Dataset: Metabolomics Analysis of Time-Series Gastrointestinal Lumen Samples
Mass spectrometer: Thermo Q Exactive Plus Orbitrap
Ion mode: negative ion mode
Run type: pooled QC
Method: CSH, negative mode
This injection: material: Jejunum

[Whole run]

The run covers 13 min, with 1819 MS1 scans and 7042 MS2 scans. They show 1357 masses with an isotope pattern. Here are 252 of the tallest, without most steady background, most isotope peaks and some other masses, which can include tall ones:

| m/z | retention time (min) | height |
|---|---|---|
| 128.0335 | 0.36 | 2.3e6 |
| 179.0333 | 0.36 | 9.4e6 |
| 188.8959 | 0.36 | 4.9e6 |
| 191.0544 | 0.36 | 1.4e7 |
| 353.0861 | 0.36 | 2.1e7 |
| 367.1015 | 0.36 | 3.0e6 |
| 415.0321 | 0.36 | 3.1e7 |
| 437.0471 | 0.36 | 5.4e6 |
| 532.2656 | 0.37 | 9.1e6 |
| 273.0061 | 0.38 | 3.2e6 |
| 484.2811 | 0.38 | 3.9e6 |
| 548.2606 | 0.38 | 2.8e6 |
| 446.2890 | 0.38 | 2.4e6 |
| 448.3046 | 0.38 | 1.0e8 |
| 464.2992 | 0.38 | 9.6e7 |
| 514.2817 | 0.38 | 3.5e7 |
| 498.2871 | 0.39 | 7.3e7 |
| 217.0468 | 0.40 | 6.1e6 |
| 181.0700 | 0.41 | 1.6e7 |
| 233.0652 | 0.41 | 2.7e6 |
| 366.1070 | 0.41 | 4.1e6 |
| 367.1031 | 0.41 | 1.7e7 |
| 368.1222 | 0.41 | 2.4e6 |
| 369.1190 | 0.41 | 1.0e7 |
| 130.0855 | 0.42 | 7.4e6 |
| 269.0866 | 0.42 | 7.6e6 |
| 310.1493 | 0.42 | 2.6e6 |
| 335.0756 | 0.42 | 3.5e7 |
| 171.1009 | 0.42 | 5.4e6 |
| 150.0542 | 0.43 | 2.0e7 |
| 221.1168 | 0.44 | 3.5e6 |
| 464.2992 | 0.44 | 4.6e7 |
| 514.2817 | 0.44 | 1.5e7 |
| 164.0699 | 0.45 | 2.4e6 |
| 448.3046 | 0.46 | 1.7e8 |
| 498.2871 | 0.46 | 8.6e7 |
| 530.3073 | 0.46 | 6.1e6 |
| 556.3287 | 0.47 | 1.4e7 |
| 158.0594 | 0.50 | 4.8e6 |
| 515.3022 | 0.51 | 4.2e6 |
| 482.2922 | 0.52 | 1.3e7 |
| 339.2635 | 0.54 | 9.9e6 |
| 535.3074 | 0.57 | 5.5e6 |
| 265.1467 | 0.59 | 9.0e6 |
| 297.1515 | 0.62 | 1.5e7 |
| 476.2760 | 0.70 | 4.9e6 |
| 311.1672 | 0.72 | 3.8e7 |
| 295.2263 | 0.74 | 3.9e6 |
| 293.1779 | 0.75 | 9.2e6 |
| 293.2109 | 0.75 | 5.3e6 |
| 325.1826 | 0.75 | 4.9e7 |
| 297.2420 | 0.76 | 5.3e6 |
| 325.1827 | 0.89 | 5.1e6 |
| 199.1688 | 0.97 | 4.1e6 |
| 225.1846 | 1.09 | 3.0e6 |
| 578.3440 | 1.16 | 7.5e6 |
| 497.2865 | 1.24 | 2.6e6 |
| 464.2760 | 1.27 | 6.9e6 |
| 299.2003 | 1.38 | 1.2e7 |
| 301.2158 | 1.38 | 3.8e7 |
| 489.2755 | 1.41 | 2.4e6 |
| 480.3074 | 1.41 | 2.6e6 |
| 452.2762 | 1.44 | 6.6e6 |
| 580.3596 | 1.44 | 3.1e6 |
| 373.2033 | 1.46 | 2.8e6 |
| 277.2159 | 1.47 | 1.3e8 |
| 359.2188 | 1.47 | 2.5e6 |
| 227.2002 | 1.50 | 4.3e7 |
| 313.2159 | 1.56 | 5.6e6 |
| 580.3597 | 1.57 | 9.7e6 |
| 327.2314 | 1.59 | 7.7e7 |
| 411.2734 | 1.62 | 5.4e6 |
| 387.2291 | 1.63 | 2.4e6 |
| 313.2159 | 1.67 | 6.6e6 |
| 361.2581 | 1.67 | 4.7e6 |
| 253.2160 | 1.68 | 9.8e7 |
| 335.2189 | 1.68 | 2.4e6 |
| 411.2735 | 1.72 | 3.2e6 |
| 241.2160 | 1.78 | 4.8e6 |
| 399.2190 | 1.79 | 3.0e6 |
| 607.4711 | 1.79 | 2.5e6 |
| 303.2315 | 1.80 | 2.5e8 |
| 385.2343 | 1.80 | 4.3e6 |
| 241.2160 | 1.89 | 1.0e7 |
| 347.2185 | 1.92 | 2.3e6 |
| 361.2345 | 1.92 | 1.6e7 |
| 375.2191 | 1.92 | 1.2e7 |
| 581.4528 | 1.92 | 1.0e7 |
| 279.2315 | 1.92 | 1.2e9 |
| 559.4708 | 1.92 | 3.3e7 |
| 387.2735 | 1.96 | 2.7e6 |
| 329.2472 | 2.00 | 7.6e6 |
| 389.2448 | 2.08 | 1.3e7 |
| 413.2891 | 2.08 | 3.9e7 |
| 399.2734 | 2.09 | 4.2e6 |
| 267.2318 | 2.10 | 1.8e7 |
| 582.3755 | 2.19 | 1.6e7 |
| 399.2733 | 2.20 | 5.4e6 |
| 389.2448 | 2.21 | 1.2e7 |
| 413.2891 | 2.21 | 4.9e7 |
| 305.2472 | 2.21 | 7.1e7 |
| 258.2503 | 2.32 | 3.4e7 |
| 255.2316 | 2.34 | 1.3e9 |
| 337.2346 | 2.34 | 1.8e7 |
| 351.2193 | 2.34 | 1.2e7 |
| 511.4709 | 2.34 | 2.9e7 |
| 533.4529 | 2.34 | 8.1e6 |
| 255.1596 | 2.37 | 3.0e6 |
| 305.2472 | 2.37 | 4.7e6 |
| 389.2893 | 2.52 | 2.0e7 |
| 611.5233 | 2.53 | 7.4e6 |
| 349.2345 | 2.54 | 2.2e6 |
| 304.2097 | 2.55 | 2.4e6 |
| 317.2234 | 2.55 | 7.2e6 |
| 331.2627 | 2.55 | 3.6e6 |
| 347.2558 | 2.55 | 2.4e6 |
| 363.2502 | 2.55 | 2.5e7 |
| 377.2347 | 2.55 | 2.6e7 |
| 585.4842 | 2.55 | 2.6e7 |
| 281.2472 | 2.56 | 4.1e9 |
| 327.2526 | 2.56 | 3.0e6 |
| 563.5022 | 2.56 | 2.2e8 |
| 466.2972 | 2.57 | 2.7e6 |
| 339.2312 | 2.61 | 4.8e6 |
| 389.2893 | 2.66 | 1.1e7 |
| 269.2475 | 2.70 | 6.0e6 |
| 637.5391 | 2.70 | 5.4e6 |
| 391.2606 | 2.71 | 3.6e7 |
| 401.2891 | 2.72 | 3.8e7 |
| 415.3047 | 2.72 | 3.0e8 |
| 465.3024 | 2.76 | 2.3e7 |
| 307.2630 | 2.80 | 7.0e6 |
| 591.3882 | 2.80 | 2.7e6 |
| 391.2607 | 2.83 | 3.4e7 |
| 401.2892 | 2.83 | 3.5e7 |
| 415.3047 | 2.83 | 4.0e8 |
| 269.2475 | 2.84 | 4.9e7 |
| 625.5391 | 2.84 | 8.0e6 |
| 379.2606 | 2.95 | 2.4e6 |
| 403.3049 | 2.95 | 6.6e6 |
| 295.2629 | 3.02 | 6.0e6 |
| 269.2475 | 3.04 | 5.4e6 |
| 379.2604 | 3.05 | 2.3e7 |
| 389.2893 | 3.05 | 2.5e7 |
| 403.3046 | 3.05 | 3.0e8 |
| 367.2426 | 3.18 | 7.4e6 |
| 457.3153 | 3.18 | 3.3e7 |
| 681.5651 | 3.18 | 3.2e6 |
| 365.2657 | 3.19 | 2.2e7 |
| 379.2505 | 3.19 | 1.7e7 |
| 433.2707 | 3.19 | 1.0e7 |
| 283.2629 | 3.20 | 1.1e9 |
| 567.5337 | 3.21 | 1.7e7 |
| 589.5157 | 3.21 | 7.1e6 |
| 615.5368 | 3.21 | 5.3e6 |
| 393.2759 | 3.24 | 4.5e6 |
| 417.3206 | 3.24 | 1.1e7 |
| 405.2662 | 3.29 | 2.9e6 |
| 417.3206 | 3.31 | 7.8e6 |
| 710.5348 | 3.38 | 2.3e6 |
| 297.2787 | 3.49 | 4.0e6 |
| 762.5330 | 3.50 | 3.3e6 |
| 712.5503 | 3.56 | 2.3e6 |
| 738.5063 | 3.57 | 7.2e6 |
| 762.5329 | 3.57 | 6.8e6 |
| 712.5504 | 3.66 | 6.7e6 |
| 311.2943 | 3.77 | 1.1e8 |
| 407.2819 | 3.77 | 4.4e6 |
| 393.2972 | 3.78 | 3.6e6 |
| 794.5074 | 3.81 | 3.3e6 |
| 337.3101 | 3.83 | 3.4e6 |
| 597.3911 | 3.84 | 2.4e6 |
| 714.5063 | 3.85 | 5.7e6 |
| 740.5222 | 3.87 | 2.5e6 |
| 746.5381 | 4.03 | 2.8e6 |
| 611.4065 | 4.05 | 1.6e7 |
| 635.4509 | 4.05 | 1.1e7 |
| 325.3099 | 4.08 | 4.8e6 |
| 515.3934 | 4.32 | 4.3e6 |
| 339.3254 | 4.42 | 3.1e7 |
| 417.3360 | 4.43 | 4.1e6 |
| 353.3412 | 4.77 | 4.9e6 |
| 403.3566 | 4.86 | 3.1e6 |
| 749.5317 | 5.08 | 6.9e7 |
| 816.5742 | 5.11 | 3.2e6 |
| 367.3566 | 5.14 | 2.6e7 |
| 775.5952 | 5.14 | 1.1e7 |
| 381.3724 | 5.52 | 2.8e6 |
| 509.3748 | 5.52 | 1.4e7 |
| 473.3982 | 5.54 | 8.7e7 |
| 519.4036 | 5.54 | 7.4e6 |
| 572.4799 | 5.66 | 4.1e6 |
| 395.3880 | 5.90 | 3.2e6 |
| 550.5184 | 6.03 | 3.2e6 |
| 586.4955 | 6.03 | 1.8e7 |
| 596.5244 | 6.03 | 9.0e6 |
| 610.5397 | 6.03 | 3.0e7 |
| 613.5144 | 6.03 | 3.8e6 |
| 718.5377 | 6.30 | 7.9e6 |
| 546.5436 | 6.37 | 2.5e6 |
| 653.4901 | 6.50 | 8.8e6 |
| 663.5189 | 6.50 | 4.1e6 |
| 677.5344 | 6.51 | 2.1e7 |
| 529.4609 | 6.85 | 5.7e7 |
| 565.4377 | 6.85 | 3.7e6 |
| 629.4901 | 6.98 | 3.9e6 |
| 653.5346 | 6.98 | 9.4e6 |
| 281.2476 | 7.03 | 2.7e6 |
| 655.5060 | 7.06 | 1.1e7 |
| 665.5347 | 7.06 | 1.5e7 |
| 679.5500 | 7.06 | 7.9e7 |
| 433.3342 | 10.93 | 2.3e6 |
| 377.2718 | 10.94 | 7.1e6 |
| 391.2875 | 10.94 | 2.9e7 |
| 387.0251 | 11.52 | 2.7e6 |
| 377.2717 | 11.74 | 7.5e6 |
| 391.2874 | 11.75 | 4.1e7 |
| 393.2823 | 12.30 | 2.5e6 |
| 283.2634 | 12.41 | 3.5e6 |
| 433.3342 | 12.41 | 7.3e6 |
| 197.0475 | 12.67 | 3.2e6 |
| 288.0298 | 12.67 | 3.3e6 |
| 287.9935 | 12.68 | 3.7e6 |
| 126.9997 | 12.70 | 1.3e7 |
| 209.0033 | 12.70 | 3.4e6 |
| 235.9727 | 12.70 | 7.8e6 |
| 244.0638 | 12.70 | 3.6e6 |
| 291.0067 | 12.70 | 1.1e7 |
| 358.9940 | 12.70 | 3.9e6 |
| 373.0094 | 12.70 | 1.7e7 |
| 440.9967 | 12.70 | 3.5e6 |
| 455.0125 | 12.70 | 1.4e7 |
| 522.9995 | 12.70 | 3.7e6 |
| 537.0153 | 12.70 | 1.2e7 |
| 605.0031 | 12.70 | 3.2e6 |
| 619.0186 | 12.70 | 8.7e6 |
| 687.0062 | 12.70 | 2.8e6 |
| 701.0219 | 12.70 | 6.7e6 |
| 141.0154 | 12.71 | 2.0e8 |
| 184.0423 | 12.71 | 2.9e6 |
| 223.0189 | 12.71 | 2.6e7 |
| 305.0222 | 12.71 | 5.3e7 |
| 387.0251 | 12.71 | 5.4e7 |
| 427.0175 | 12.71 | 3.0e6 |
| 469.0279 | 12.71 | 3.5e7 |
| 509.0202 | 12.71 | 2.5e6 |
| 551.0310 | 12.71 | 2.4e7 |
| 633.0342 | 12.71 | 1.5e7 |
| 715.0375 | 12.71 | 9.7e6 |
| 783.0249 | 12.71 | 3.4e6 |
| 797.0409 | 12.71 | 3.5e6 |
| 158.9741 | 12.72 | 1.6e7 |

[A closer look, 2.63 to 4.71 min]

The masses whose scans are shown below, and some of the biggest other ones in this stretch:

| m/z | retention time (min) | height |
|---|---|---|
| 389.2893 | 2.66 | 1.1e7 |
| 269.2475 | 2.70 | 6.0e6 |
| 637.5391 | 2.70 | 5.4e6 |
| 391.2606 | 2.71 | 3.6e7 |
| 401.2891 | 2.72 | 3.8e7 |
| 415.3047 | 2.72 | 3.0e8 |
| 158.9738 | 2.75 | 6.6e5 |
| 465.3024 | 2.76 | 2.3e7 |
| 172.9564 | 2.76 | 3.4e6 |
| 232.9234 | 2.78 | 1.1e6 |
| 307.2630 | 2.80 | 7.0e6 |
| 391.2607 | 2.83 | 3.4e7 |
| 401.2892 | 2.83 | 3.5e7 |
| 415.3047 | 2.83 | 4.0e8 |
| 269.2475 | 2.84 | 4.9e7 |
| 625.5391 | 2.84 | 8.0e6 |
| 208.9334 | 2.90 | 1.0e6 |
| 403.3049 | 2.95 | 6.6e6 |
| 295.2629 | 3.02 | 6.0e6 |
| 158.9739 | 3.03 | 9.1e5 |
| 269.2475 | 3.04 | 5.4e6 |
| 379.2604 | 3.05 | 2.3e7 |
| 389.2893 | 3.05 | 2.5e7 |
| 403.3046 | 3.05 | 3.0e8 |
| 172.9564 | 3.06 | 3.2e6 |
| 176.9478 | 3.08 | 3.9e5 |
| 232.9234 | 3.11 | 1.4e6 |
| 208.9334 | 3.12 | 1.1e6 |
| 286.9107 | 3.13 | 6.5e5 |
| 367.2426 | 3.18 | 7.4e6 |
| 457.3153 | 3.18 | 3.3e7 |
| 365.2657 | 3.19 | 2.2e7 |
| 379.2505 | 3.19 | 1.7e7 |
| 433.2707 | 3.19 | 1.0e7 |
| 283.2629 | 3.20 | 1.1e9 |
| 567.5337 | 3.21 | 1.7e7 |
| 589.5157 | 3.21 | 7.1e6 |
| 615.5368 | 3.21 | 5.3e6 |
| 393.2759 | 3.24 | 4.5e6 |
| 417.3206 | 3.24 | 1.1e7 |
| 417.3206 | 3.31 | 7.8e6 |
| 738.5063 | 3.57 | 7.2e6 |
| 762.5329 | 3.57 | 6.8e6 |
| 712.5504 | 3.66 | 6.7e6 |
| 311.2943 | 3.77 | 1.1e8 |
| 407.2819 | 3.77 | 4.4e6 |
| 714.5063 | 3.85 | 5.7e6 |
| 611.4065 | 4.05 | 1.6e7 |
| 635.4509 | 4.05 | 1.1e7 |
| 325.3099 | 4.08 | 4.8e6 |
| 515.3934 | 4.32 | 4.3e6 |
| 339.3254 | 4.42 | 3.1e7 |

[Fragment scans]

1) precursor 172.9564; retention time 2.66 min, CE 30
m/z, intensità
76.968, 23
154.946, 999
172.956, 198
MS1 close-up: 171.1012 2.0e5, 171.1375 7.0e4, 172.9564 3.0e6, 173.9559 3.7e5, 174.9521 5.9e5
Tentative composition C7H3Cl2O-. May be an in-source fragment. (p = 0.87)

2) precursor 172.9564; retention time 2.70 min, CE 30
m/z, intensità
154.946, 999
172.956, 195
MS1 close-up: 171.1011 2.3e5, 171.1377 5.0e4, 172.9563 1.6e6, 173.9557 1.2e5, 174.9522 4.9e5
Tentative composition C7H3Cl2O-. May be an in-source fragment. (p = 0.87)

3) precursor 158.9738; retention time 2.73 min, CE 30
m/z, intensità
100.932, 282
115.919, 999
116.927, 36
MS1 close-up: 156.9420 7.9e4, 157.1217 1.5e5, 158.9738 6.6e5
Reads as inorganic or metal-containing ion. (p = 0.80)

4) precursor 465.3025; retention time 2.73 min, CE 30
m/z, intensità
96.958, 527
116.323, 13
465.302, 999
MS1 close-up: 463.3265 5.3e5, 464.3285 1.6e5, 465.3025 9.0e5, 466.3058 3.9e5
The ion is C27H45O4S-. This scan alone may not settle the call.

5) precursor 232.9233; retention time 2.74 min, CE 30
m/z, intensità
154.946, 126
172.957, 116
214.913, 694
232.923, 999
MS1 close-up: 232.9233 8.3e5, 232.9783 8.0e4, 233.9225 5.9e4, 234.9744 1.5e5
Reads as inorganic or metal-containing ion. (p = 0.80)

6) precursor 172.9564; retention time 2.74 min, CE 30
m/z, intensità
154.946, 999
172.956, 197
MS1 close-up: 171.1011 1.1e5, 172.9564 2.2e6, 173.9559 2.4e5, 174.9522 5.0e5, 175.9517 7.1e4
Tentative composition C7H3Cl2O-. May be an in-source fragment. (p = 0.83)

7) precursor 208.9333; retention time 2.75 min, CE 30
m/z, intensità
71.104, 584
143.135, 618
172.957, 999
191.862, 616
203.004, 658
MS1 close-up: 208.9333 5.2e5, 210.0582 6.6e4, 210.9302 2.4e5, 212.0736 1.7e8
Tentative composition C7H4Cl3O-. This scan alone may not settle the call. Some main peaks are unassigned, so the spectrum may be mixed.

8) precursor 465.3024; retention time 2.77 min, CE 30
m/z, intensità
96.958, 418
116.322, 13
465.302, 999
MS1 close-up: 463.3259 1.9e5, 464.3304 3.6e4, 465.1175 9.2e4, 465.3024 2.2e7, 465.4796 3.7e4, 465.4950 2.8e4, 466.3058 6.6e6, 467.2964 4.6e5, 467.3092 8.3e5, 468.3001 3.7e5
The ion is C27H45O4S-. This scan alone may not settle the call.

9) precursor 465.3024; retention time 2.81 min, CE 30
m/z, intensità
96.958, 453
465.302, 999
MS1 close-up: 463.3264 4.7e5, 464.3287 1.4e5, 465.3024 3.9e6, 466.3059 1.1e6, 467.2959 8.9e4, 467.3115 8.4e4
The ion is C27H45O4S-. This scan alone may not settle the call.

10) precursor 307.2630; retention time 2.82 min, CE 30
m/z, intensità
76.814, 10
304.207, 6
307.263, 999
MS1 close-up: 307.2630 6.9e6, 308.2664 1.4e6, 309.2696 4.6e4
Tentative composition C20H35O2-. This scan alone may not settle the call.

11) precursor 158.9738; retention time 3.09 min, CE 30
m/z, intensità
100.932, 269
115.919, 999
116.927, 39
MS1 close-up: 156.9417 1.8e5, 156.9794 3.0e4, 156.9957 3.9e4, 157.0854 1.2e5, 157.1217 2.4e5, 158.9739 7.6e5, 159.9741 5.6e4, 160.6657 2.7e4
Reads as inorganic or metal-containing ion. (p = 0.80)

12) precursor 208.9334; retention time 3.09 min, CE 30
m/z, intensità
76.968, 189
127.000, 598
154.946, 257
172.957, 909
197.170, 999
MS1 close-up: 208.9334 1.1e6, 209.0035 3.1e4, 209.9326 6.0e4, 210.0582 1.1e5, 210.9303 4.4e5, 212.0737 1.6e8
Tentative composition C7H4Cl3O-. This scan alone may not settle the call. Some main peaks are unassigned, so the spectrum may be mixed.

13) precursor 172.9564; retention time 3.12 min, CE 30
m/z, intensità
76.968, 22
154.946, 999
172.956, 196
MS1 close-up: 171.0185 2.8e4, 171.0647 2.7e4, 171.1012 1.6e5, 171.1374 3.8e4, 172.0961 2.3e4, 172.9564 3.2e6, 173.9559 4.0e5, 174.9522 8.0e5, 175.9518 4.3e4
Tentative composition C7H3Cl2O-. May be an in-source fragment. (p = 0.83)

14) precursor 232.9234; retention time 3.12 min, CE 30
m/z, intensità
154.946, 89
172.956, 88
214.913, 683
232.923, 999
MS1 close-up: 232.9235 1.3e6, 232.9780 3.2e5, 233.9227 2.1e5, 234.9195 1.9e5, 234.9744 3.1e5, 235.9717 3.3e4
Reads as inorganic or metal-containing ion. (p = 0.80)

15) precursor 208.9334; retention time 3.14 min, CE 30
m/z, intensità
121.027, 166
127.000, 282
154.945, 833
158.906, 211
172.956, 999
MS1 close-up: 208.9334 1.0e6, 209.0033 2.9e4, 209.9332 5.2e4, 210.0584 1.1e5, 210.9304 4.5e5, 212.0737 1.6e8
C7H4Cl3O-; most likely C7H5Cl3O as [M-H]-. No structure assigned. This scan alone may not settle the call. (p = 0.76).
Peak formulas, by exact mass: 172.956 C7H3Cl2O-

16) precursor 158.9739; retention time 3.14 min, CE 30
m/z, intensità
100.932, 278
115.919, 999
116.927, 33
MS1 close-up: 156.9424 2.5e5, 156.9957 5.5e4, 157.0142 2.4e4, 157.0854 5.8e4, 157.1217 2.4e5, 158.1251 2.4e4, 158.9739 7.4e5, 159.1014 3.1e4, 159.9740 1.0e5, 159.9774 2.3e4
Reads as inorganic or metal-containing ion. (p = 0.80)

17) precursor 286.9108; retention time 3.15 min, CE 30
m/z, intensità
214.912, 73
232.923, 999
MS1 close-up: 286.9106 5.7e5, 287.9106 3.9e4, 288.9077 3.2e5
Reads as metal adduct ion. (p = 0.62)

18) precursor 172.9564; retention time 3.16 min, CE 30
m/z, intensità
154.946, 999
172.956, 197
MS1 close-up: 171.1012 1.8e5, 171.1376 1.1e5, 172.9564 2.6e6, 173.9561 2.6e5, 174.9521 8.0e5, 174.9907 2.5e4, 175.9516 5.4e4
Tentative composition C7H3Cl2O-. May be an in-source fragment. (p = 0.83)

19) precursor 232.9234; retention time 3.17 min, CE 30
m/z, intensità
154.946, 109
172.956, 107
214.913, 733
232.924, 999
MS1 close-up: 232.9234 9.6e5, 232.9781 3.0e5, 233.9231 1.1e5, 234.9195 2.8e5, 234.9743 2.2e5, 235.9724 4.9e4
Reads as inorganic or metal-containing ion. (p = 0.80)

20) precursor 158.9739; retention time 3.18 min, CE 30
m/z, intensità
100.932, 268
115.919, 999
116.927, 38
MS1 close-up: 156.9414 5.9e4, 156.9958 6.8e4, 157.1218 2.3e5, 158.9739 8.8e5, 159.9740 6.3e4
Reads as inorganic or metal-containing ion. (p = 0.80)

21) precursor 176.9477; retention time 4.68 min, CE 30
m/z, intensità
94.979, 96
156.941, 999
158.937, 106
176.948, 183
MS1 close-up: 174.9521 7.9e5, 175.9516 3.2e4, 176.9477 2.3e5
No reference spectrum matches. No confident formula. Neutral losses: H2O to 158.937, HF to 156.941.

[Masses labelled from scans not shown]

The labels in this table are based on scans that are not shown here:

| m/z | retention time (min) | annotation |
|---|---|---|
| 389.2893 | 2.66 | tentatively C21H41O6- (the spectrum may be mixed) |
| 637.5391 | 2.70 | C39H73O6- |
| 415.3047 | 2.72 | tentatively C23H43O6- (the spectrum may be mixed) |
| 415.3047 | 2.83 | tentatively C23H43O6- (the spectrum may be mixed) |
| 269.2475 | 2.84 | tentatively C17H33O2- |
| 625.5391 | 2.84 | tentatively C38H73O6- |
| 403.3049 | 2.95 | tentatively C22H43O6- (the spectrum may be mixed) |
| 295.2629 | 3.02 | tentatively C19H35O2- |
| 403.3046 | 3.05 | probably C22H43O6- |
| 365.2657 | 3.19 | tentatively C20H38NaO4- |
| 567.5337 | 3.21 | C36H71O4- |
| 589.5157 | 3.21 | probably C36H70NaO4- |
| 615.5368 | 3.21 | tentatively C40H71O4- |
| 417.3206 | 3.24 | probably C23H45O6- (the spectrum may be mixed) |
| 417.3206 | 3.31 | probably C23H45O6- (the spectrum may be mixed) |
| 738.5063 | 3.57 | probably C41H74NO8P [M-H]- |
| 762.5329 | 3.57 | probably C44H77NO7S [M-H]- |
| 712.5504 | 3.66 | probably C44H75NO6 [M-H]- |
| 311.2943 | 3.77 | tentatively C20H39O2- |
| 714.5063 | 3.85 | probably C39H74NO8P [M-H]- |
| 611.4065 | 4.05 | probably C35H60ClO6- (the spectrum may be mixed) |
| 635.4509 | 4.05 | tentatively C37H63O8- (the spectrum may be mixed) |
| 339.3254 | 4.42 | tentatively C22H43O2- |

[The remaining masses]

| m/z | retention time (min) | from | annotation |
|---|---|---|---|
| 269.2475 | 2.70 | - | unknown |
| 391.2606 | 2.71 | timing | probably [M+Cl]- of the molecule that gives 415.3047 (tentatively C21H40O4) |
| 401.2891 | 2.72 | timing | probably [M+HCOO]- of the molecule that gives 415.3047 (tentatively C21H40O4) |
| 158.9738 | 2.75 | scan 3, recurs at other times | probably an inorganic or metal-containing ion (perhaps background, or a peak's tail) |
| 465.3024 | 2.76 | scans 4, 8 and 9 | probably C27H45O4S- |
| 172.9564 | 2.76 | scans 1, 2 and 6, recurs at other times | tentatively C7H3Cl2O- (perhaps background, or a peak's tail) |
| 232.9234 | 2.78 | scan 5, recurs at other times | probably an inorganic or metal-containing ion (perhaps background, or a peak's tail) |
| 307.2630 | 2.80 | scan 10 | tentatively C20H35O2- |
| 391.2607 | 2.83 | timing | probably [M+Cl]- of the molecule that gives 415.3047 (tentatively C21H40O4) |
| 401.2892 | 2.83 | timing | probably [M+HCOO]- of the molecule that gives 415.3047 (tentatively C21H40O4) |
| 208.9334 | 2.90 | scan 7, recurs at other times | tentatively C7H4Cl3O- (the spectrum may be mixed) (perhaps background, or a peak's tail) |
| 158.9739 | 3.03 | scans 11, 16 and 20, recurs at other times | probably an inorganic or metal-containing ion (perhaps background, or a peak's tail) |
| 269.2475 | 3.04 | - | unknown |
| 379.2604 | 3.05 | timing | probably [M+Cl]- of the molecule that gives 403.3046 (C20H40O4) |
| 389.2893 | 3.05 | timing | probably [M+HCOO]- of the molecule that gives 403.3046 (C20H40O4) |
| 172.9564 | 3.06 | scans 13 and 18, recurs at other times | tentatively C7H3Cl2O- (perhaps background, or a peak's tail) |
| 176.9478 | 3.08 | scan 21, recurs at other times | unknown (perhaps background, or a peak's tail) |
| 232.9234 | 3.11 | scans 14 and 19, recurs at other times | probably an inorganic or metal-containing ion (perhaps background, or a peak's tail) |
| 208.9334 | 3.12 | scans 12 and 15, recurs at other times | probably C7H5Cl3O [M-H]- (perhaps background, or a peak's tail) |
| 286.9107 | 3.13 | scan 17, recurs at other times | probably a metal adduct ion (perhaps background, or a peak's tail) |
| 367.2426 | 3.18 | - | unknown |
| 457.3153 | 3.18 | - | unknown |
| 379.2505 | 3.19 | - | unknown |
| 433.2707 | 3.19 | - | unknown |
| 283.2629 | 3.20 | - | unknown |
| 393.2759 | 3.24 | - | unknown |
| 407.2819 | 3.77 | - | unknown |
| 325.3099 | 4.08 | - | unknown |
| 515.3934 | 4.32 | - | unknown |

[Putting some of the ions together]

- At 2.72 min, 3 masses probably come from one molecule, C21H40O4: 415.3047 [M+CH3COO]-, 401.2891 [M+HCOO]- and 391.2606 [M+Cl]-.
- At 2.83 min, 3 masses probably come from one molecule, C21H40O4: 415.3047 [M+CH3COO]-, 401.2892 [M+HCOO]- and 391.2607 [M+Cl]-.
- At 3.05 min, 3 masses probably come from one molecule, C20H40O4: 403.3046 [M+CH3COO]-, 389.2893 [M+HCOO]- and 379.2604 [M+Cl]-.